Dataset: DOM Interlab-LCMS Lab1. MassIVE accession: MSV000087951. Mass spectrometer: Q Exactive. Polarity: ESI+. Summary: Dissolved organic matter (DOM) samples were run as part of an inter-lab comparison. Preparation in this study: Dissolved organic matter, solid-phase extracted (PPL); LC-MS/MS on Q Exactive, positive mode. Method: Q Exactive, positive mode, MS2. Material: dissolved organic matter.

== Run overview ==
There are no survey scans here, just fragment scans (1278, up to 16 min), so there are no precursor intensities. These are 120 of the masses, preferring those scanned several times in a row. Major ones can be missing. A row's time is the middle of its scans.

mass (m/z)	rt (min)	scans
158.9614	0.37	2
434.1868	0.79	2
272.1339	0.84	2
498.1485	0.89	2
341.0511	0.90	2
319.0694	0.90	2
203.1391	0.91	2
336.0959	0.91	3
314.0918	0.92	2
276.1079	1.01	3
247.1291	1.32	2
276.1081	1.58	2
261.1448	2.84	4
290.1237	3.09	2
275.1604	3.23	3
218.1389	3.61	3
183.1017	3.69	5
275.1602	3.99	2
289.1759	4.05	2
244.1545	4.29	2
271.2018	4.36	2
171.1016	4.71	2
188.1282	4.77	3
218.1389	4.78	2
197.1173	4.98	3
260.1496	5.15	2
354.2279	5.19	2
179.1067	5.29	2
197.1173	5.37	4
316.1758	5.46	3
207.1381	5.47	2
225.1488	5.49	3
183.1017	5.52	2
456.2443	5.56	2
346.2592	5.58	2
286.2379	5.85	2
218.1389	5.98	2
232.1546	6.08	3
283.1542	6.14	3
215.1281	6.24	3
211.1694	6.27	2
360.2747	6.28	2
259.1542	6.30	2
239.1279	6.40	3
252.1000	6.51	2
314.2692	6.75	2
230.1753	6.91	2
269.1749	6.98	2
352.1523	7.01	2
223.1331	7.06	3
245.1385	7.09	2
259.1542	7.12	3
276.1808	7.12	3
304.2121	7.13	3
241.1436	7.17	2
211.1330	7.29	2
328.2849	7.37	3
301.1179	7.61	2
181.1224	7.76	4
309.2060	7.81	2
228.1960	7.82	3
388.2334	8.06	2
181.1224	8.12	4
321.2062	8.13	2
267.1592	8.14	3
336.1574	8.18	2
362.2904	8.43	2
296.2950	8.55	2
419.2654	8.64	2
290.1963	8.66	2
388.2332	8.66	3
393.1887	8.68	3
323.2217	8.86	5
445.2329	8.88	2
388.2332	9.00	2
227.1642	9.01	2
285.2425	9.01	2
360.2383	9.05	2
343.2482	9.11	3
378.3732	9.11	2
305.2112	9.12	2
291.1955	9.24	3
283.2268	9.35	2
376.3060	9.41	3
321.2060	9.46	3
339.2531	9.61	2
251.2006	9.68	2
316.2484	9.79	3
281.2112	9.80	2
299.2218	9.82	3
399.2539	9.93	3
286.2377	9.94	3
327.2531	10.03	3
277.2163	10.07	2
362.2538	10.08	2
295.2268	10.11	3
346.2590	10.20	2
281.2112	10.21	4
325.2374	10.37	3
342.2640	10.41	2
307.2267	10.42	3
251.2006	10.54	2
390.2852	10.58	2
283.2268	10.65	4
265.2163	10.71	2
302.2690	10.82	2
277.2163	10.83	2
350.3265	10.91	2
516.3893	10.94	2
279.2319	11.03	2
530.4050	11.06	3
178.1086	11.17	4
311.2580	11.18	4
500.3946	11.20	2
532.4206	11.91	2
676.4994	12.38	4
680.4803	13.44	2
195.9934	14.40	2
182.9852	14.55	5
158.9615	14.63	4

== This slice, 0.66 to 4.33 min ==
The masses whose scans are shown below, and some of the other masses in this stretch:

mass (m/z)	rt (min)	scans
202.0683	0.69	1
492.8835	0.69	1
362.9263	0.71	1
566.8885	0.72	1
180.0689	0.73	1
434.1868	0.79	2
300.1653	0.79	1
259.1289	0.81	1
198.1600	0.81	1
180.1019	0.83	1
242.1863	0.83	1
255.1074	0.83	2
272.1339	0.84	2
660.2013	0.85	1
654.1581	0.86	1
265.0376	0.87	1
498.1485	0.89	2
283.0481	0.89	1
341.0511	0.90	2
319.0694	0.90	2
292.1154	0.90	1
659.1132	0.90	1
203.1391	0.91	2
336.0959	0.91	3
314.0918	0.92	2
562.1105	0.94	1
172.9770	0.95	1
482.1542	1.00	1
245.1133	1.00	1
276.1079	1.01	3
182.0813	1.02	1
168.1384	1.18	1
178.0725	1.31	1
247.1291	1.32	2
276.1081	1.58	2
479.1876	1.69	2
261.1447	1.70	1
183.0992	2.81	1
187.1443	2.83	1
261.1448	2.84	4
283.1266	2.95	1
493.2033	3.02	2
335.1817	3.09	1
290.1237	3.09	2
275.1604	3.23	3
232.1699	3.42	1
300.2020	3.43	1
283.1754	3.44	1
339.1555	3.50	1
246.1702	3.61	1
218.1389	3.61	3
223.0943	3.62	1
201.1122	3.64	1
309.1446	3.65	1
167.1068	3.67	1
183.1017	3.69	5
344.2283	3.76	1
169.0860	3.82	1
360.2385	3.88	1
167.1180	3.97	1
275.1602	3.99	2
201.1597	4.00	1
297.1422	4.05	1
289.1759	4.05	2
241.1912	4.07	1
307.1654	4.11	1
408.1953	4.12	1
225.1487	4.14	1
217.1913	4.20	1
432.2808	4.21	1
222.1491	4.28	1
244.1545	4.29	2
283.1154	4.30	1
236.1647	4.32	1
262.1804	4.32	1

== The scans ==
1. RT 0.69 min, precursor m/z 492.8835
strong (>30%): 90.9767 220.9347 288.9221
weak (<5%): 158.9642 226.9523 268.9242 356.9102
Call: Likely inorganic or metal-containing ion.

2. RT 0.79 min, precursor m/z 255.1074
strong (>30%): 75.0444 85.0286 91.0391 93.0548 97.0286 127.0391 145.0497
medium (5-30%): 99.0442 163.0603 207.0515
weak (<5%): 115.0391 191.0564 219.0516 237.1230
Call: Tentatively OCC(O)COC1OC(CO)C(O)C(O)C1O or a related isomer (C9H18O8, [M+H]+).
Annotated peaks: 163.0603: C6H11O5+ (C3H8O3 lost); 145.0497: C6H9O4+; 127.0391: C6H7O3+; 115.0391: C5H7O3+; 99.0442: C5H7O2+; 97.0286: C5H5O2+; 93.0548: C3H9O3+ (C6H10O5 lost); 91.0391: C3H7O3+ (C6H12O5 lost); 85.0286: C4H5O2+; 75.0444: C3H7O2+ (C6H12O6 lost)

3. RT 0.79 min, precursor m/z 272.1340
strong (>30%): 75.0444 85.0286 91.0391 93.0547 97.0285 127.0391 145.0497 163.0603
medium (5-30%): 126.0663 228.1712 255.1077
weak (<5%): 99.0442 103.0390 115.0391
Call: Elutes with scan 2, and the two masses fit one molecule, C9H18O8, as [M+H]+ there and [M+NH4]+ here. From this scan alone: Tentatively 2-(alpha-galactosyl)glycerol, OCC(CO)OC1OC(CO)C(O)C(O)C1O or a related isomer (C9H18O8, [M+NH4]+).
Annotated peaks: 255.1077: C9H19O8+ (NH3 lost); 163.0603: C6H11O5+; 145.0497: C6H9O4+; 127.0391: C6H7O3+; 115.0391: C5H7O3+; 99.0442: C5H7O2+; 97.0285: C5H5O2+; 93.0547: C3H9O3+ (C6H13NO5 lost); 91.0391: C3H7O3+ (C6H15NO5 lost); 85.0286: C4H5O2+; 75.0444: C3H7O2+ (C6H15NO6 lost)

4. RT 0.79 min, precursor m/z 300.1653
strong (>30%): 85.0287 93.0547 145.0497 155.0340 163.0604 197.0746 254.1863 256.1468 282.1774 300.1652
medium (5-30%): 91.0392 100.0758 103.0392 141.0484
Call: Small ions: 100.0758 C5H10NO+, 93.0547 C3H9O3+, 91.0392 C3H7O3+, 85.0287 C4H5O2+.

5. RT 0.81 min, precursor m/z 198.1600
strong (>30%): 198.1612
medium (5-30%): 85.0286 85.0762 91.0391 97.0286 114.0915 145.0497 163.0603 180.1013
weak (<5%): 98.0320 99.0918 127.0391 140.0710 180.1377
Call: Small ions: 114.0915 C6H12NO+, 99.0918 C5H11N2+, 85.0762 C4H9N2+.

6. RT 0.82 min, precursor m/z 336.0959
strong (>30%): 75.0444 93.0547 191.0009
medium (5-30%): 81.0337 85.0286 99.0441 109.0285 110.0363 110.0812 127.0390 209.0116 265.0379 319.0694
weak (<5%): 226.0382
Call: Tentatively O=S(=O)(O)CC1OC(OCC(O)CO)C(O)C(O)C1O or a related isomer (C9H18O10S, [M+NH4]+). Likely class: Glycerolipids.
Annotated peaks: 319.0694: C9H19O10S+ (NH3 lost); 265.0379: C9H13O7S+; 209.0116: C6H9O6S+; 191.0009: C6H7O5S+; 127.0390: C6H7O3+; 109.0285: C6H5O2+; 99.0441: C5H7O2+; 93.0547: C3H9O3+; 85.0286: C4H5O2+; 81.0337: C5H5O+; 75.0444: C3H7O2+

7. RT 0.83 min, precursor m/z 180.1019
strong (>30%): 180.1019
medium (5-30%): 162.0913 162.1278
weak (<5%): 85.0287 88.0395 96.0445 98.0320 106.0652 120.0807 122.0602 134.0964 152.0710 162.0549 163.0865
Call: Ion C10H14NO2+, likely [M+H]+ of C10H13NO2; structure open.
Annotated peaks: 180.1019: C10H14NO2+ precursor; 162.0913: C10H12NO+ (H2O lost); 152.0710: C8H10NO2+ (C2H4 lost); 134.0964: C9H12N+ (CH2O2 lost); 122.0602: C7H8NO+ (C3H6O lost); 120.0807: C8H10N+ (C2H4O2 lost); 106.0652: C7H8N+ (C3H6O2 lost); 96.0445: C5H6NO+ (C5H8O lost); 88.0395: C3H6NO2+ (C7H8 lost); 85.0287: C4H5O2+ (C6H9N lost)

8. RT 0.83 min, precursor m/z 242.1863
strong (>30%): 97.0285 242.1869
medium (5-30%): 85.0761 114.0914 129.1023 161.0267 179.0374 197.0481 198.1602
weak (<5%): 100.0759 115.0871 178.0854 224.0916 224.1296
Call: Small ions: 129.1023 C6H13N2O+, 114.0914 C6H12NO+, 97.0285 C5H5O2+, 85.0761 C4H9N2+. Ranked ion formulas (unconfirmed): C12H24N3O2+ 0.41.

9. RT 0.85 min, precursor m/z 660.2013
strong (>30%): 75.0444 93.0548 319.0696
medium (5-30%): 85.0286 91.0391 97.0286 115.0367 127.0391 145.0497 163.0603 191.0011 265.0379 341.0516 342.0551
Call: Small ions: 163.0603 C6H11O5+, 145.0497 C6H9O4+, 127.0391 C6H7O3+, 97.0286 C5H5O2+, 93.0548 C3H9O3+, 91.0391 C3H7O3+, 85.0286 C4H5O2+, 75.0444 C3H7O2+.

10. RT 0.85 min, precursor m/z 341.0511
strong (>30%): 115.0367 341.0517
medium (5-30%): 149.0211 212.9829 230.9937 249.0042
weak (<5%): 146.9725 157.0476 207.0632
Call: Comes out with scan 6, and the two masses fit one molecule, C9H18O10S, as [M+NH4]+ there and [M+Na]+ here. [M+Na]+ of C9H18O10S; probably O=S(=O)(O)CC1OC(OCC(O)CO)C(O)C(O)C1O or a near isomer.
Annotated peaks: 341.0517: C9H18NaO10S+ precursor; 249.0042: C6H10NaO7S+ (C3H8O3 lost); 115.0367: C3H8NaO3+

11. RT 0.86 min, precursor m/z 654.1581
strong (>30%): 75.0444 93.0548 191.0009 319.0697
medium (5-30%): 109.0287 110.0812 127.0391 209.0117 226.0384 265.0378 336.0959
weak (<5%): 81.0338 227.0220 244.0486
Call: Elutes with scan 10, and the two masses fit one molecule, C9H18O10S, as [M+Na]+ there and [2M+NH4]+ here. That would make the ion C18H40NO20S2+.
Annotated peaks: 336.0959: C9H22NO10S+; 319.0697: C9H19O10S+; 265.0378: C9H13O7S+; 226.0384: C6H12NO6S+; 209.0117: C6H9O6S+; 191.0009: C6H7O5S+; 127.0391: C6H7O3+; 109.0287: C6H5O2+; 93.0548: C3H9O3+; 75.0444: C3H7O2+

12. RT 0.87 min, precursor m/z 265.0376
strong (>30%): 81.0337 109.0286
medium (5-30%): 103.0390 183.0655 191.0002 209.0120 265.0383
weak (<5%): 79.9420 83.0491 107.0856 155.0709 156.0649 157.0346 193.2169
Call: Tentative composition C9H13O7S+.
Annotated peaks: 265.0383: C9H13O7S+ precursor; 209.0120: C6H9O6S+ (C3H4O lost); 191.0002: C6H7O5S+ (C3H6O2 lost); 183.0655: C9H11O4+ (H2O3S lost); 109.0286: C6H5O2+ (C3H8O5S lost); 103.0390: C4H7O3+ (C5H6O4S lost); 81.0337: C5H5O+ (C4H8O6S lost)

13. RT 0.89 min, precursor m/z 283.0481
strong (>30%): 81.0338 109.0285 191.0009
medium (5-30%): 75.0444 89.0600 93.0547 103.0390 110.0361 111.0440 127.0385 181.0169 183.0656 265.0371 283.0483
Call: Comes out with scan 6, and the two masses fit one molecule, C9H18O10S, as [M+NH4]+ there and [M+H-2H2O]+ here. Without that clue: Neutral losses: H2O to 265.0371. Ranked ion formulas (unconfirmed): C9H15O8S+ 0.54; C12H12ClN2O4+ 0.43. If C9H15O8S+: assigned ions: 265.0371 C9H13O7S+, 191.0009 C6H7O5S+, 183.0656 C9H11O4+, 181.0169 C5H9O5S+, 127.0385 C6H7O3+, 111.0440 C6H7O2+, 109.0285 C6H5O2+, 103.0390 C4H7O3+, 93.0547 C3H9O3+, 89.0600 C4H9O2+, 81.0338 C5H5O+, 75.0444 C3H7O2+.

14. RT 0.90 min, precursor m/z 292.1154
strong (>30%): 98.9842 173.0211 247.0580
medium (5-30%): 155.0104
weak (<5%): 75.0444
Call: Neutral losses: C2H7N to 247.0580. Ranked ion formulas (unconfirmed): C8H23NO8P+ 0.71; C13H19NNaO5+ 0.21. If C8H23NO8P+: fragments: 247.0580 C6H16O8P+, 173.0211 C3H10O6P+, 155.0104 C3H8O5P+, 98.9842 H4O4P+.

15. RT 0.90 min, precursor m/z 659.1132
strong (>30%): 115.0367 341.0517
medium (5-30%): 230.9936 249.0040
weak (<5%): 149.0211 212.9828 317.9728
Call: Elutes with scan 10, and together they fit one molecule, C9H18O10S, as [M+Na]+ there and [2M+Na]+ here. So this ion is probably C18H36NaO20S2+.
Annotated peaks: 115.0367: C3H8NaO3+

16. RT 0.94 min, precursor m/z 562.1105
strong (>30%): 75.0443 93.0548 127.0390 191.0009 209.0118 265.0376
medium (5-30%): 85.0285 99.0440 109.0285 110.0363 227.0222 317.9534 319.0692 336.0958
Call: Small ions: 127.0390 C6H7O3+, 109.0285 C6H5O2+, 99.0440 C5H7O2+, 93.0548 C3H9O3+, 85.0285 C4H5O2+, 75.0443 C3H7O2+.

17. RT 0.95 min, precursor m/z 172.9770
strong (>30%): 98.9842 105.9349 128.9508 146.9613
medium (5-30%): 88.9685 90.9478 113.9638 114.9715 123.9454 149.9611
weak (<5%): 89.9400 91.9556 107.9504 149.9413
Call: Likely inorganic or metal-containing ion.

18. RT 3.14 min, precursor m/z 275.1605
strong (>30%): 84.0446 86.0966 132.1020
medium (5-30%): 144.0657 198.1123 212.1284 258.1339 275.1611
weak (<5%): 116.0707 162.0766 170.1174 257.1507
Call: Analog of gamma-Glutamylleucine (CC(C)CC(NC(=O)CCC(N)C(=O)O)C(=O)O); mass difference +14.0157, +CH2. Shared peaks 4, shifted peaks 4. Likely C12H22N2O5, observed as [M+H]+. Likely change: one more CH2 (methylated form or homolog).
Annotated peaks: 275.1611: C12H23N2O5+ precursor; 258.1339: C12H20NO5+ (NH3 lost); 257.1507: C12H21N2O4+ (H2O lost); 212.1284: C11H18NO3+ (CH5NO2 lost); 198.1123: C10H16NO3+ (C2H7NO2 lost); 170.1174: C9H16NO2+ (C3H7NO3 lost); 144.0657: C6H10NO3+ (C6H13NO2 lost); 132.1020: C6H14NO2+ (C6H9NO3 lost); 116.0707: C5H10NO2+ (C7H13NO3 lost); 86.0966: C5H12N+ (C7H11NO5 lost); 84.0446: C4H6NO+ (C8H17NO4 lost)

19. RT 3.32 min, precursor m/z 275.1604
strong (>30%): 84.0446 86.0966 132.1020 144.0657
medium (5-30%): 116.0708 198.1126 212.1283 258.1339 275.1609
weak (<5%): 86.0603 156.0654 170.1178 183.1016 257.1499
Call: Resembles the [M+H]+ spectrum of gamma-Glutamylleucine (CC(C)CC(NC(=O)CCC(N)C(=O)O)C(=O)O, m/z 261.1445); the precursor differs by +CH2. (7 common, 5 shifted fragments) Ion C12H23N2O5+, neutral C12H22N2O5. Suggests one more CH2 (methylated form or homolog).
Annotated peaks: 275.1609: C12H23N2O5+ precursor; 258.1339: C12H20NO5+ (NH3 lost); 257.1499: C12H21N2O4+ (H2O lost); 212.1283: C11H18NO3+ (CH5NO2 lost); 198.1126: C10H16NO3+ (C2H7NO2 lost); 183.1016: C10H15O3+ (C2H8N2O2 lost); 170.1178: C9H16NO2+ (C3H7NO3 lost); 156.0654: C7H10NO3+ (C5H13NO2 lost); 144.0657: C6H10NO3+ (C6H13NO2 lost); 132.1020: C6H14NO2+ (C6H9NO3 lost); 116.0708: C5H10NO2+ (C7H13NO3 lost); 86.0966: C5H12N+ (C7H11NO5 lost); 86.0603: C4H8NO+ (C8H15NO4 lost); 84.0446: C4H6NO+ (C8H17NO4 lost)

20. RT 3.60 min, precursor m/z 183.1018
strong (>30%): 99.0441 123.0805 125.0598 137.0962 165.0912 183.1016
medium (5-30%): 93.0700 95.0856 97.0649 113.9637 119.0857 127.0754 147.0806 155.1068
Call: Ion formula C10H15O3+; adduct and structure open. Possibly formed in the source.
Annotated peaks: 183.1016: C10H15O3+ precursor; 165.0912: C10H13O2+ (H2O lost); 155.1068: C9H15O2+ (CO lost); 147.0806: C10H11O+ (2 H2O lost); 137.0962: C9H13O+ (CH2O2 lost); 127.0754: C7H11O2+ (C3H4O lost); 125.0598: C7H9O2+ (C3H6O lost); 123.0805: C8H11O+ (C2H4O2 lost); 119.0857: C9H11+ (CH2O2 + H2O lost); 99.0441: C5H7O2+ (C5H8O lost); 97.0649: C6H9O+ (C4H6O2 lost); 95.0856: C7H11+ (C3H4O3 lost); 93.0700: C7H9+ (C3H6O3 lost)

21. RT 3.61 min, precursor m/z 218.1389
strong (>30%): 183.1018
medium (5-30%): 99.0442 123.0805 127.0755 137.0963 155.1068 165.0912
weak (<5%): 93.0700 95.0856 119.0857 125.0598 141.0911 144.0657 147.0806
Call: Ion formula C10H20NO4+; adduct and structure open.
Annotated peaks: 183.1018: C10H15O3+ (H2O + NH3 lost); 165.0912: C10H13O2+ (2 H2O + NH3 lost); 155.1068: C9H15O2+ (CH5NO2 lost); 141.0911: C8H13O2+ (C2H7NO2 lost); 137.0963: C9H13O+; 127.0755: C7H11O2+ (C3H9NO2 lost); 123.0805: C8H11O+; 99.0442: C5H7O2+ (C5H13NO2 lost)

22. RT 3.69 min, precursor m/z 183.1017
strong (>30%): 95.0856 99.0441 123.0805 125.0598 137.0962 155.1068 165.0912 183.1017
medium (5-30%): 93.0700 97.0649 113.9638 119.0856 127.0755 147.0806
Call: Ion formula C10H15O3+; adduct and structure open.
Annotated peaks: 183.1017: C10H15O3+ precursor; 165.0912: C10H13O2+ (H2O lost); 155.1068: C9H15O2+ (CO lost); 147.0806: C10H11O+ (2 H2O lost); 137.0962: C9H13O+ (CH2O2 lost); 127.0755: C7H11O2+ (C3H4O lost); 125.0598: C7H9O2+ (C3H6O lost); 123.0805: C8H11O+ (C2H4O2 lost); 119.0856: C9H11+ (CH2O2 + H2O lost); 99.0441: C5H7O2+ (C5H8O lost); 97.0649: C6H9O+ (C4H6O2 lost); 95.0856: C7H11+ (C3H4O3 lost); 93.0700: C7H9+ (C3H6O3 lost)

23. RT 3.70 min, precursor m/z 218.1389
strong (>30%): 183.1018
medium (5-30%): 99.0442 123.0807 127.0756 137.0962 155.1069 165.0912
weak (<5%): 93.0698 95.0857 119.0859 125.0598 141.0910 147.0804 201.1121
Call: Ion formula C10H20NO4+; adduct and structure open.
Annotated peaks: 183.1018: C10H15O3+ (H2O + NH3 lost); 165.0912: C10H13O2+ (2 H2O + NH3 lost); 155.1069: C9H15O2+ (CH5NO2 lost); 141.0910: C8H13O2+ (C2H7NO2 lost); 137.0962: C9H13O+; 127.0756: C7H11O2+ (C3H9NO2 lost); 123.0807: C8H11O+; 99.0442: C5H7O2+ (C5H13NO2 lost)

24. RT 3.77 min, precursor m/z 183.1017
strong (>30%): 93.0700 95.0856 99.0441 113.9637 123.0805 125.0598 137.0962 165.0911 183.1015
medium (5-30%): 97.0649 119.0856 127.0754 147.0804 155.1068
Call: Ion formula C10H15O3+; adduct and structure open.
Annotated peaks: 183.1015: C10H15O3+ precursor; 165.0911: C10H13O2+ (H2O lost); 155.1068: C9H15O2+ (CO lost); 147.0804: C10H11O+ (2 H2O lost); 137.0962: C9H13O+ (CH2O2 lost); 127.0754: C7H11O2+ (C3H4O lost); 125.0598: C7H9O2+ (C3H6O lost); 123.0805: C8H11O+ (C2H4O2 lost); 119.0856: C9H11+ (CH2O2 + H2O lost); 99.0441: C5H7O2+ (C5H8O lost); 97.0649: C6H9O+ (C4H6O2 lost); 95.0856: C7H11+ (C3H4O3 lost); 93.0700: C7H9+ (C3H6O3 lost)

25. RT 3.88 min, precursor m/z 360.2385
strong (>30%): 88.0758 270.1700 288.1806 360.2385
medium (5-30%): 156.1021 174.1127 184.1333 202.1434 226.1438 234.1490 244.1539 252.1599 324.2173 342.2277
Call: Ion C18H34NO6+, likely [M+H]+ of C18H33NO6; structure open.
Annotated peaks: 360.2385: C18H34NO6+ precursor; 342.2277: C18H32NO5+ (H2O lost); 324.2173: C18H30NO4+ (2 H2O lost); 288.1806: C14H26NO5+ (C4H8O lost); 270.1700: C14H24NO4+ (C4H10O2 lost); 244.1539: C12H22NO4+ (C6H12O2 lost); 226.1438: C12H20NO3+ (C6H14O3 lost); 202.1434: C10H20NO3+ (C8H14O3 lost); 184.1333: C10H18NO2+ (C8H16O4 lost); 174.1127: C8H16NO3+ (C10H18O3 lost); 156.1021: C8H14NO2+; 88.0758: C4H10NO+

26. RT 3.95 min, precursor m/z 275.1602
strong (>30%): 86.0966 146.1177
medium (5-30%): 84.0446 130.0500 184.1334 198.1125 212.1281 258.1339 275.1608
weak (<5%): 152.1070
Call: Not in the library, but it fragments like gamma-Glutamylleucine (CC(C)CC(NC(=O)CCC(N)C(=O)O)C(=O)O) offset by +14.0157 = +CH2. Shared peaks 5, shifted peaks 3. Ion C12H23N2O5+, neutral C12H22N2O5. Reads as one more CH2 (methylated form or homolog).
Annotated peaks: 275.1608: C12H23N2O5+ precursor; 258.1339: C12H20NO5+ (NH3 lost); 212.1281: C11H18NO3+ (CH5NO2 lost); 198.1125: C10H16NO3+ (C2H7NO2 lost); 184.1334: C10H18NO2+ (C2H5NO3 lost); 152.1070: C9H14NO+ (C3H9NO4 lost); 146.1177: C7H16NO2+ (C5H7NO3 lost); 130.0500: C5H8NO3+ (C7H15NO2 lost); 86.0966: C5H12N+ (C7H11NO5 lost); 84.0446: C4H6NO+ (C8H17NO4 lost)

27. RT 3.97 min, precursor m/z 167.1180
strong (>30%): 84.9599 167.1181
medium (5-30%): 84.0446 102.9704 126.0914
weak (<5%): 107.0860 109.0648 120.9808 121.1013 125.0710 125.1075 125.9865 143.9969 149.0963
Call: Tentative composition C9H15N2O+. The call may need more than this one scan.

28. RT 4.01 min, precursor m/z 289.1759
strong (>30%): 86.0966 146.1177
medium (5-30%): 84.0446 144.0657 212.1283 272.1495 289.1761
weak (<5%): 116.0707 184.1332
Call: Ion C13H25N2O5+, likely [M+H]+ of C13H24N2O5; structure open. Likely class: Carboxylic acids and derivatives.
Candidates for C13H24N2O5 [M+H]+, with the chance of each: 0.13 COC(=O)C(N)CCC(=O)NC(CC(C)C)C(=O)OC (in silico); 0.87 not listed
Annotated peaks: 289.1761: C13H25N2O5+ precursor; 272.1495: C13H22NO5+ (NH3 lost); 212.1283: C11H18NO3+ (C2H7NO2 lost); 146.1177: C7H16NO2+ (C6H9NO3 lost); 144.0657: C6H10NO3+ (C7H15NO2 lost); 86.0966: C5H12N+; 84.0446: C4H6NO+

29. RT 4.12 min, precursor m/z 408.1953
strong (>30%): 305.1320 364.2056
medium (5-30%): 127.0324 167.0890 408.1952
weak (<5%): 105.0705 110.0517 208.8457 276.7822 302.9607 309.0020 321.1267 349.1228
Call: Tentative composition C20H30N3O4S+.
Annotated peaks: 408.1952: C20H30N3O4S+ precursor; 364.2056: C19H30N3O2S+ (CO2 lost); 321.1267: C16H21N2O3S+ (C4H9NO lost); 305.1320: C16H21N2O2S+ (C4H9NO2 lost); 167.0890: C10H15S+; 127.0324: C5H7N2S+

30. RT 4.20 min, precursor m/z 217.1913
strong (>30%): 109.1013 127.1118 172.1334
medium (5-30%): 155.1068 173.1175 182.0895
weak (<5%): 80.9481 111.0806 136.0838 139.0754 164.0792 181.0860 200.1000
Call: Tentative composition C11H25N2O2+.
Annotated peaks: 172.1334: C9H18NO2+ (C2H7N lost); 127.1118: C8H15O+ (C3H10N2O lost); 109.1013: C8H13+

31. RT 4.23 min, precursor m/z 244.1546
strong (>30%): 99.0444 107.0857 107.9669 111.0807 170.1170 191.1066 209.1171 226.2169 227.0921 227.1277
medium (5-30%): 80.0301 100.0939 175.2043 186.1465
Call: Ion formula C12H22NO4+; adduct and structure open.
Annotated peaks: 227.1277: C12H19O4+ (NH3 lost); 209.1171: C12H17O3+ (H2O + NH3 lost); 191.1066: C12H15O2+ (2 H2O + NH3 lost); 170.1170: C9H16NO2+ (C3H6O2 lost); 111.0807: C7H11O+ (C5H11NO3 lost); 107.0857: C8H11+ (C4H11NO4 lost); 99.0444: C5H7O2+ (C7H15NO2 lost)

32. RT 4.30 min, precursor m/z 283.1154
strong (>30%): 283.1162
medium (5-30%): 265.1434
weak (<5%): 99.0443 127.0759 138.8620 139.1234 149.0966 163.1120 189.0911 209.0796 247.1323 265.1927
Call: Tentative composition C12H20NaO6+.

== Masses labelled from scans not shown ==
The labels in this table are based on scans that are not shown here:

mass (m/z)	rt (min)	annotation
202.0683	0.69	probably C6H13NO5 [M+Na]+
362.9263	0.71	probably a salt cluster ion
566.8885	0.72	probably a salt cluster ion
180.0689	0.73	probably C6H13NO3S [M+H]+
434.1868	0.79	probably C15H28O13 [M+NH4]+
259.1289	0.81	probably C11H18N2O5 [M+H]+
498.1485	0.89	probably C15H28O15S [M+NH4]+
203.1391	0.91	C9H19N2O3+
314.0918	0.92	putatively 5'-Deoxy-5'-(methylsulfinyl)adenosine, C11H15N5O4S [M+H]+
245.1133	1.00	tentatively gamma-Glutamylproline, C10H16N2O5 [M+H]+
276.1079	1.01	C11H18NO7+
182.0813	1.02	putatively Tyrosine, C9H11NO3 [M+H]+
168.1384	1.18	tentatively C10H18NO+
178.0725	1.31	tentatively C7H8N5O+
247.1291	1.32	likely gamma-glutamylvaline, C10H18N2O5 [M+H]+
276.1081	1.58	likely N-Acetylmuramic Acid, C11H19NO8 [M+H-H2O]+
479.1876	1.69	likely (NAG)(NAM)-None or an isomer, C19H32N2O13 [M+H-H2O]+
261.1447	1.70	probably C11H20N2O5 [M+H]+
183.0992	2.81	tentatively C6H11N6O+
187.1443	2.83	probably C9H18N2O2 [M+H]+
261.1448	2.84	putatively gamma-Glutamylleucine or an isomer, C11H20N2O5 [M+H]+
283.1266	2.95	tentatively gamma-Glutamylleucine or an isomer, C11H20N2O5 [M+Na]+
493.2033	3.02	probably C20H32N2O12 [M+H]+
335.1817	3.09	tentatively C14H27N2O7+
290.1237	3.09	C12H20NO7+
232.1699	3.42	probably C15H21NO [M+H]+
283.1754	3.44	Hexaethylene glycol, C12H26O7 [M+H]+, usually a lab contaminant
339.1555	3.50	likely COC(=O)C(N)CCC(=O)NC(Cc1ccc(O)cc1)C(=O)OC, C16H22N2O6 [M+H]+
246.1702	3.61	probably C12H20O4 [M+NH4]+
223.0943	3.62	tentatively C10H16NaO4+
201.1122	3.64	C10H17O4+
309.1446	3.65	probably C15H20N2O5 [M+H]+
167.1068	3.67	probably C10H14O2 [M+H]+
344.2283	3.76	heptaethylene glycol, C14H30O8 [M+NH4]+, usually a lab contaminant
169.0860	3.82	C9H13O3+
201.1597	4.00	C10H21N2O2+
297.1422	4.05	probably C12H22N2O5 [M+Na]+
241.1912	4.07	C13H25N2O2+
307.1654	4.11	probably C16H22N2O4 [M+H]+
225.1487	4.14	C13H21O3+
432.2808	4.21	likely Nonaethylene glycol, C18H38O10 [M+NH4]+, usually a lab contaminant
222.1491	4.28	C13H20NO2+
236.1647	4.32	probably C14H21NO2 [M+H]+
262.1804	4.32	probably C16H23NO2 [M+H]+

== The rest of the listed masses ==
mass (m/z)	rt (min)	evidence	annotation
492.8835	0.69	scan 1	probably an inorganic or metal-containing ion
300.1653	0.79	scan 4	unassigned
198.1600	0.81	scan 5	unassigned
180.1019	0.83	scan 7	probably C10H13NO2 [M+H]+
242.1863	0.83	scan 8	unassigned
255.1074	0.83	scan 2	tentatively OCC(O)COC1OC(CO)C(O)C(O)C1O or an isomer, C9H18O8 [M+H]+
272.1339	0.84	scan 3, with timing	tentatively 2-(alpha-galactosyl)glycerol or an isomer, C9H18O8 [M+NH4]+, though it may just be [M+NH4]+ of the molecule that gives 255.1074 (tentatively OCC(O)COC1OC(CO)C(O)C(O)C1O or an isomer)
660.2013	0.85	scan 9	unassigned
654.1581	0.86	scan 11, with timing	probably [2M+NH4]+ of the molecule that gives 341.0511 (likely O=S(=O)(O)CC1OC(OCC(O)CO)C(O)C(O)C1O or an isomer)
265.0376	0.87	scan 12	tentatively C9H13O7S+
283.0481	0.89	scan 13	unassigned
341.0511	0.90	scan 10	likely O=S(=O)(O)CC1OC(OCC(O)CO)C(O)C(O)C1O or an isomer, C9H18O10S [M+Na]+
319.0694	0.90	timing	probably [M+H]+ of the molecule that gives 341.0511 (likely O=S(=O)(O)CC1OC(OCC(O)CO)C(O)C(O)C1O or an isomer)
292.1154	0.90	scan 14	unassigned
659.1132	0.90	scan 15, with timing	probably [2M+Na]+ of the molecule that gives 341.0511 (likely O=S(=O)(O)CC1OC(OCC(O)CO)C(O)C(O)C1O or an isomer)
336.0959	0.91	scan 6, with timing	probably [M+NH4]+ of the molecule that gives 341.0511 (likely O=S(=O)(O)CC1OC(OCC(O)CO)C(O)C(O)C1O or an isomer)
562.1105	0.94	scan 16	unassigned
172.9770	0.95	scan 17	probably an inorganic or metal-containing ion
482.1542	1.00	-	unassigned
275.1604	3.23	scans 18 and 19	probably C12H22N2O5 [M+H]+
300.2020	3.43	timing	probably [M+NH4]+ of the molecule that gives 283.1754 (Hexaethylene glycol), usually a lab contaminant
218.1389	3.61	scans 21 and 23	C10H20NO4+
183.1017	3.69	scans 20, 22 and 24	C10H15O3+
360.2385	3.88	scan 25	probably C18H33NO6 [M+H]+
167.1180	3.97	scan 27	tentatively C9H15N2O+
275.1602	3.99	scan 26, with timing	probably [M+H]+ of the molecule that gives 297.1422 (C12H22N2O5)
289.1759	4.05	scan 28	probably C13H24N2O5 [M+H]+
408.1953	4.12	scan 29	tentatively C20H30N3O4S+
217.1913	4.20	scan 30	tentatively C11H25N2O2+
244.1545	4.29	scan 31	C12H22NO4+
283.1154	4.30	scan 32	tentatively C12H20NaO6+

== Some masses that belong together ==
- At 0.90 min, 5 masses probably come from one molecule, likely O=S(=O)(O)CC1OC(OCC(O)CO)C(O)C(O)C1O or an isomer (C9H18O10S): 341.0511 [M+Na]+, 319.0694 [M+H]+, 336.0959 [M+NH4]+, 659.1132 [2M+Na]+ and 654.1581 [2M+NH4]+.
- At 3.44 min, 2 masses probably come from one molecule, Hexaethylene glycol (C12H26O7), usually a lab contaminant: 283.1754 [M+H]+ and 300.2020 [M+NH4]+.
- At 4.05 min, 2 masses probably come from one molecule, C12H22N2O5: 297.1422 [M+Na]+ and 275.1602 [M+H]+.